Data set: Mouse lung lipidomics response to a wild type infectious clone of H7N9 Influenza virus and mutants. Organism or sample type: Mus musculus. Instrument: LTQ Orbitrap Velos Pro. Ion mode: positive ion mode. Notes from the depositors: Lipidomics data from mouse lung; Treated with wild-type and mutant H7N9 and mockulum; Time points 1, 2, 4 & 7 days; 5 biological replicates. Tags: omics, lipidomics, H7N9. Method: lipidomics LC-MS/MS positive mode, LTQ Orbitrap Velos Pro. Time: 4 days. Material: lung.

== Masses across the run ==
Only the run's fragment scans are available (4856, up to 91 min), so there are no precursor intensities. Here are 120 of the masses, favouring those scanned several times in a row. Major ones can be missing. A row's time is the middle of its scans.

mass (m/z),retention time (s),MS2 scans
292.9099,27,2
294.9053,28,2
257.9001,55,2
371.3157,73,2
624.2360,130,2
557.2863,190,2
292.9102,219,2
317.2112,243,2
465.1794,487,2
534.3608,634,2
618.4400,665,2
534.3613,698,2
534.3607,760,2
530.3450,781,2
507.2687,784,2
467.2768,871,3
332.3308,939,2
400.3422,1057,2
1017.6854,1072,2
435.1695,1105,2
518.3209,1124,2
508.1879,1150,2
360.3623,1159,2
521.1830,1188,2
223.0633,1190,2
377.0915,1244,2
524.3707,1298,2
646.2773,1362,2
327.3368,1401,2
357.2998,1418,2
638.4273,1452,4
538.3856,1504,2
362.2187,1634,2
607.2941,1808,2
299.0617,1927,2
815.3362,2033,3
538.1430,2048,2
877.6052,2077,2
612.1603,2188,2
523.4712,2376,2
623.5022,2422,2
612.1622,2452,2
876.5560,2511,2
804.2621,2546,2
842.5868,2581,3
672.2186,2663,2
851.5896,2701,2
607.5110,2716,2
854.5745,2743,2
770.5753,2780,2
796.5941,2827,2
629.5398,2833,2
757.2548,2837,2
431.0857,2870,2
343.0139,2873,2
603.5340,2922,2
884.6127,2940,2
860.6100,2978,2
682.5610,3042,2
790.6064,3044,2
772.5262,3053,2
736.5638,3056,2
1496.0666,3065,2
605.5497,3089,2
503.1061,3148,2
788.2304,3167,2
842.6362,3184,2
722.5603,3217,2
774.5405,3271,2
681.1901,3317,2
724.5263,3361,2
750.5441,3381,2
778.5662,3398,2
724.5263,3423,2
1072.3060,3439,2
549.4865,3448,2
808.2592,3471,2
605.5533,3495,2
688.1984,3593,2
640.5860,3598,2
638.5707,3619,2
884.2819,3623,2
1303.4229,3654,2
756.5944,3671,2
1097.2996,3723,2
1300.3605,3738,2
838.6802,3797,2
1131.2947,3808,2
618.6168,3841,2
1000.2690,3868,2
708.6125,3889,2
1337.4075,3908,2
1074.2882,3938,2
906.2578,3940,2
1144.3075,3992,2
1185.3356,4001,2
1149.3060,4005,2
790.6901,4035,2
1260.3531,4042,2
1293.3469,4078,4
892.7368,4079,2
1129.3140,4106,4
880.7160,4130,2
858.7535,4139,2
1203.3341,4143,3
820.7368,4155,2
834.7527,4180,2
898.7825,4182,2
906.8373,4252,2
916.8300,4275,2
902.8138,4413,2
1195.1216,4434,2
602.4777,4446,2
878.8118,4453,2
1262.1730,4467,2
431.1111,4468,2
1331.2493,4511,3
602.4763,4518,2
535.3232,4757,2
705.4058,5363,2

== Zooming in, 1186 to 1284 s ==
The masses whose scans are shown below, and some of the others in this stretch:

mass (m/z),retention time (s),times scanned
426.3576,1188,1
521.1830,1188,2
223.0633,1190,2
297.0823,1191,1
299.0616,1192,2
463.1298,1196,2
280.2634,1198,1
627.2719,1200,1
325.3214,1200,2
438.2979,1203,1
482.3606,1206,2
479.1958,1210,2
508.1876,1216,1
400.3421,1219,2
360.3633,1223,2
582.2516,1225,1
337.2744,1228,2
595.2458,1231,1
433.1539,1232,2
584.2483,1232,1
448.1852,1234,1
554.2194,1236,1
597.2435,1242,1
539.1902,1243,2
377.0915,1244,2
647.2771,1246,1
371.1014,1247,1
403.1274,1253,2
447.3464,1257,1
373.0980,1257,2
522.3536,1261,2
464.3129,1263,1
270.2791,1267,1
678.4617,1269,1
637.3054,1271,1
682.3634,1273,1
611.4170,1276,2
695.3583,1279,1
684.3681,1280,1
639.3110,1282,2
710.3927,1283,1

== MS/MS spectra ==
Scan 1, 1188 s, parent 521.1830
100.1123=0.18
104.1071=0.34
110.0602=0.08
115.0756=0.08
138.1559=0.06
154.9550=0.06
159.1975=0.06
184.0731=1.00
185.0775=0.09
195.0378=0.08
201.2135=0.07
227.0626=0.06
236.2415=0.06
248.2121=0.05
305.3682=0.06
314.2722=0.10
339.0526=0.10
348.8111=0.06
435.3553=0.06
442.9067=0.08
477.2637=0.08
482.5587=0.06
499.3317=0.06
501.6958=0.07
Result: Small ions: 115.0756 C6H11O2+, 110.0602 C6H8NO+, 104.1071 C5H14NO+, 100.1123 C6H14N+. No formula scored well. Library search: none.

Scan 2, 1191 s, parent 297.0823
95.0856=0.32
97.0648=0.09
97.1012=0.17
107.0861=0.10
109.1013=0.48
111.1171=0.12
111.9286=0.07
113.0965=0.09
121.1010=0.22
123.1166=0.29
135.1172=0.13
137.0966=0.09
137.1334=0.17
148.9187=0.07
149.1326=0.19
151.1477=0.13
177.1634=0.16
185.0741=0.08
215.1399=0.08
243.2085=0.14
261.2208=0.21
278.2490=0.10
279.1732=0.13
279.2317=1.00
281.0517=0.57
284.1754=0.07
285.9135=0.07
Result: Small ions: 97.0648 C6H9O+, 95.0856 C7H11+. No formula scored well. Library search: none.

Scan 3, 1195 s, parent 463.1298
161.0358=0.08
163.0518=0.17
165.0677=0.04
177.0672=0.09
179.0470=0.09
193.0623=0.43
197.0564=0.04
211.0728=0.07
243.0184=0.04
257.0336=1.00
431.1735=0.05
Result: Candidate ion formulas, none certain: C25H20FN2O6+, score 0.10. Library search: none.

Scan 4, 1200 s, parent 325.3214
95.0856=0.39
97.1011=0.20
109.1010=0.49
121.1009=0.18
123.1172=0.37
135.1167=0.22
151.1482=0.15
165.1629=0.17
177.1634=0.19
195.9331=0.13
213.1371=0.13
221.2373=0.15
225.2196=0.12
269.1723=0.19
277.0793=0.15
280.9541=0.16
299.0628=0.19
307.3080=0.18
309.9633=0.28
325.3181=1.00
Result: Small ions: 151.1482 C11H19+, 123.1172 C9H15+, 121.1009 C9H13+, 109.1010 C8H13+, 97.1011 C7H13+, 95.0856 C7H11+. No formula scored well. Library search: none.

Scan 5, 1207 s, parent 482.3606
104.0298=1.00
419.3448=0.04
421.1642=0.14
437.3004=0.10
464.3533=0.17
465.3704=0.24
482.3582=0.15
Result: The ion is C24H53NO6P+. A better scan would help confirm this. Much of the strong signal is not assigned to this ion.

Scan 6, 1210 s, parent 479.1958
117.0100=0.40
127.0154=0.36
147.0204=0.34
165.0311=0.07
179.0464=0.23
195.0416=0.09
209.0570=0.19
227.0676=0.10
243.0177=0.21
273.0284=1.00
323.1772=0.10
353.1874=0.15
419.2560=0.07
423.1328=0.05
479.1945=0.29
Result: Likely formula C21H36O8P2 ([M+H]+, ion C21H37O8P2+). Estimated probability 0.81.
Structure candidates for C21H36O8P2 [M+H]+, most likely first: COP(=O)(OC)OCC1(CO)COP(Oc2ccc(C(C)(C)C)cc2C(C)(C)C)OC1 (in silico): 0.13; something else: 0.87
Peak assignments: m/z 479.1945 C21H37O8P2+ (precursor); m/z 423.1328 C17H29O8P2+; m/z 353.1874 C19H30O4P+; m/z 323.1772 C18H28O3P+; m/z 273.0284 C7H15O7P2+; m/z 243.0177 C6H13O6P2+; m/z 209.0570 C7H14O5P+; m/z 195.0416 C6H12O5P+; m/z 179.0464 C6H12O4P+; m/z 165.0311 C5H10O4P+; m/z 147.0204 C5H8O3P+; m/z 127.0154 C2H8O4P+

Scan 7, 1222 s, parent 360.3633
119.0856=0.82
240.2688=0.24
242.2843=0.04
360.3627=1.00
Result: Tentatively (4-ethylphenyl)methyl-dimethyl-tetradecylazanium, CCCCCCCCCCCCCC[N+](C)(C)Cc1ccc(CC)cc1 or a related isomer (C25H46N, [M]+). Estimated probability 0.52.
Structure candidates for C25H46N [M]+, most likely first: (4-ethylphenyl)methyl-dimethyl-tetradecylazanium, CCCCCCCCCCCCCC[N+](C)(C)Cc1ccc(CC)cc1: 0.37; something else: 0.63
Peak assignments: m/z 360.3627 C25H46N+ (precursor); m/z 242.2843 C16H36N+; m/z 240.2688 C16H34N+; m/z 119.0856 C9H11+

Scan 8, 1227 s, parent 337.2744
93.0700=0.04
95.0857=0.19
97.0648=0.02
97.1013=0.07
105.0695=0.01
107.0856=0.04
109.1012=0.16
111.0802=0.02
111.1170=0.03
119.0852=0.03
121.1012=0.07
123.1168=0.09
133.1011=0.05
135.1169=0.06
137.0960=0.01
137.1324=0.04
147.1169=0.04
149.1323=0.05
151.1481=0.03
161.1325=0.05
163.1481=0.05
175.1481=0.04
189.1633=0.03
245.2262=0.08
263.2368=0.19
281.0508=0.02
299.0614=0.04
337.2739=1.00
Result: Candidate ion formulas, none certain: C21H37O3+, score 0.86. Under C21H37O3+: assigned product ions: 263.2368 C18H31O+, 245.2262 C18H29+, 189.1633 C14H21+, 175.1481 C13H19+, 163.1481 C12H19+, 161.1325 C12H17+, 151.1481 C11H19+, 149.1323 C11H17+, 147.1169 C11H15+, 137.1324 C10H17+, 137.0960 C9H13O+, 135.1169 C10H15+, 133.1011 C10H13+, 123.1168 C9H15+, 121.1012 C9H13+, 119.0852 C9H11+, 111.1170 C8H15+, 111.0802 C7H11O+, 109.1012 C8H13+, 107.0856 C8H11+, 105.0695 C8H9+, 97.1013 C7H13+, 97.0648 C6H9O+, 95.0857 C7H11+, 93.0700 C7H9+. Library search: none.

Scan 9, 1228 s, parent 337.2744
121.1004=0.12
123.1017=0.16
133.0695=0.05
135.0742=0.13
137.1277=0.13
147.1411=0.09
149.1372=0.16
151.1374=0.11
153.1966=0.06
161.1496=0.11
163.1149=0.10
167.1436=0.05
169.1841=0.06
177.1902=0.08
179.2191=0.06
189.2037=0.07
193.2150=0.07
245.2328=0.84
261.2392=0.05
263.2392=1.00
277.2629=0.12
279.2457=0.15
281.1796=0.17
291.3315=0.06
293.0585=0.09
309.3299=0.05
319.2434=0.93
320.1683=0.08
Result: The ion is C21H37O3+. A better scan would help confirm this. Much of the strong signal is not assigned to this ion.

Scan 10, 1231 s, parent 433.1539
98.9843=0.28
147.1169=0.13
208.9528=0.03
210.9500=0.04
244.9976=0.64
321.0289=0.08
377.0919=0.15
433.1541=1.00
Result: Precursor loses C4H8 to 377.0919. Small ions: 147.1169 C11H15+. No formula scored well. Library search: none.

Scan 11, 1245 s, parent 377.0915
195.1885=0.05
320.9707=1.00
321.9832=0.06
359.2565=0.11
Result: Likely calcium adduct ion: CaC17H21O7+. A better scan would help confirm this. Estimated probability 0.72.

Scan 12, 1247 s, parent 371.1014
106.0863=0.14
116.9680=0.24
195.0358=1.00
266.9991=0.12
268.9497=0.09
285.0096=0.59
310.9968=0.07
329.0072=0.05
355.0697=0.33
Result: Reads as siloxane background ion. Estimated probability 0.95.

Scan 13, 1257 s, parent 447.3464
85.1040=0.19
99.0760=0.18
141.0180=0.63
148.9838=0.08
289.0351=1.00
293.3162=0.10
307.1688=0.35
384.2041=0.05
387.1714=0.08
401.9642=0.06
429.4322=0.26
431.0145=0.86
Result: Best ion formula, uncertain: C28H47O4+. Much of the strong signal is not assigned to this ion.

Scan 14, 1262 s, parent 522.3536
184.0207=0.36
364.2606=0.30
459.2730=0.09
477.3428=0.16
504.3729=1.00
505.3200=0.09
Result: The ion is C26H53NO7P+. A better scan would help confirm this. Much of the strong signal is not assigned to this ion.

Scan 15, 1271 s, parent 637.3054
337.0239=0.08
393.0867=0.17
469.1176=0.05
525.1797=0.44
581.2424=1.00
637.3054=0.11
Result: Tentatively CC(C)(C)c1ccc(OP2(=O)OCC3(CO2)COP(=O)(Oc2ccc(C(C)(C)C)cc2C(C)(C)C)OC3)c(C(C)(C)C)c1 (C33H50O8P2, [M+H]+). A better scan would help confirm this. Estimated probability 0.56.
Structure candidates for C33H50O8P2 [M+H]+, most likely first: CC(C)(C)c1ccc(OP2(=O)OCC3(CO2)COP(=O)(Oc2ccc(C(C)(C)C)cc2C(C)(C)C)OC3)c(C(C)(C)C)c1: 0.56; something else: 0.44
Peak assignments: m/z 637.3054 C33H51O8P2+ (precursor); m/z 581.2424 C29H43O8P2+; m/z 525.1797 C25H35O8P2+; m/z 469.1176 C21H27O8P2+; m/z 393.0867 C15H23O8P2+; m/z 337.0239 C11H15O8P2+

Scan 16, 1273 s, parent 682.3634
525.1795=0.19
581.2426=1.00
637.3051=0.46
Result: Precursor loses C2H7N to 637.3051. Candidate ion formulas, none certain: C31H56NO15+, score 0.66. Under C31H56NO15+: fragments: 637.3051 C29H49O15+, 581.2426 C25H41O15+, 525.1795 C21H33O15+. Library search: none.

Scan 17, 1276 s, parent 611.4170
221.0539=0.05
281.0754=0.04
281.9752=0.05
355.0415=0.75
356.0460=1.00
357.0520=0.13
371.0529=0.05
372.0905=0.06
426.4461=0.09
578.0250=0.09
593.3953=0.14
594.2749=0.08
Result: Reads as siloxane background ion. A better scan would help confirm this. Estimated probability 0.93.

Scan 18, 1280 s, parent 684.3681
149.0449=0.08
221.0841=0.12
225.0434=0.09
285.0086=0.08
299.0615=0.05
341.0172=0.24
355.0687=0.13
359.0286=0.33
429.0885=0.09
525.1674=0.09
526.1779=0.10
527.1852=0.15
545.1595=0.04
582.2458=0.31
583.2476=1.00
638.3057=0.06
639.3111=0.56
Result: Reads as siloxane background ion. Estimated probability 0.95.

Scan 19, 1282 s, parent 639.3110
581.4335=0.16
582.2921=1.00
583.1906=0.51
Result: Best ion formula, uncertain: C33H51O8P2+. The selected precursor is its M+2 isotope peak.

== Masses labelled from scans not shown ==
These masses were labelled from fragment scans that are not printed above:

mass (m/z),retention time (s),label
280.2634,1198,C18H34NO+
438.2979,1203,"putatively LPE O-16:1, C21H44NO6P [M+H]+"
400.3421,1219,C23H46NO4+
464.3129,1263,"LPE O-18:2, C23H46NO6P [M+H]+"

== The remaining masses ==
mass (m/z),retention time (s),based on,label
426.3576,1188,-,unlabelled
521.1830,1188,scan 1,unlabelled
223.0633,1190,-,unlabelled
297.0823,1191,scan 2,unlabelled
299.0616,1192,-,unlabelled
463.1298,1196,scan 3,unlabelled
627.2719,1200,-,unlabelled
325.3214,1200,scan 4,unlabelled
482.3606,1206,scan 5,probably C24H53NO6P+ (the spectrum may be mixed)
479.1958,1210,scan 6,probably C21H36O8P2 [M+H]+
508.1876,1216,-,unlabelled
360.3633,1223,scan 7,"tentatively (4-ethylphenyl)methyl-dimethyl-tetradecylazanium or an isomer, C25H46N [M]+, usually a lab contaminant"
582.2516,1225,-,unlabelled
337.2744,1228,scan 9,probably C21H37O3+ (the spectrum may be mixed)
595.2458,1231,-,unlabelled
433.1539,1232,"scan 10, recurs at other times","unlabelled (perhaps background, or a peak's tail)"
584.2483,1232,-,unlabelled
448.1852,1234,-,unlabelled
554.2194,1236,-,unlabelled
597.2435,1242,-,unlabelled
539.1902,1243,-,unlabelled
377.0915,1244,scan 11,probably a calcium adduct ion
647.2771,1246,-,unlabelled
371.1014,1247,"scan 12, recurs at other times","probably a siloxane background ion (perhaps background, or a peak's tail)"
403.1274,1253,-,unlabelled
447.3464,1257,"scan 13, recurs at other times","tentatively C28H47O4+ (the spectrum may be mixed) (perhaps background, or a peak's tail)"
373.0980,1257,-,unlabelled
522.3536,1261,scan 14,probably C26H53NO7P+ (the spectrum may be mixed)
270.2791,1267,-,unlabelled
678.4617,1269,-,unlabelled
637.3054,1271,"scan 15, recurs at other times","tentatively CC(C)(C)c1ccc(OP2(=O)OCC3(CO2)COP(=O)(Oc2ccc(C(C)(C)C)cc2C(C)(C)C)OC3)c(C(C)(C)C)c1, C33H50O8P2 [M+H]+, usually a lab contaminant (perhaps background, or a peak's tail)"
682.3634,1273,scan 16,unlabelled
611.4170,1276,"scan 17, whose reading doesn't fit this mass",unlabelled
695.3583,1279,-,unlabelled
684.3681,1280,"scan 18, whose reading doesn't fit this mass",unlabelled
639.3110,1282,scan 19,perhaps an isotope peak of C33H51O8P2+
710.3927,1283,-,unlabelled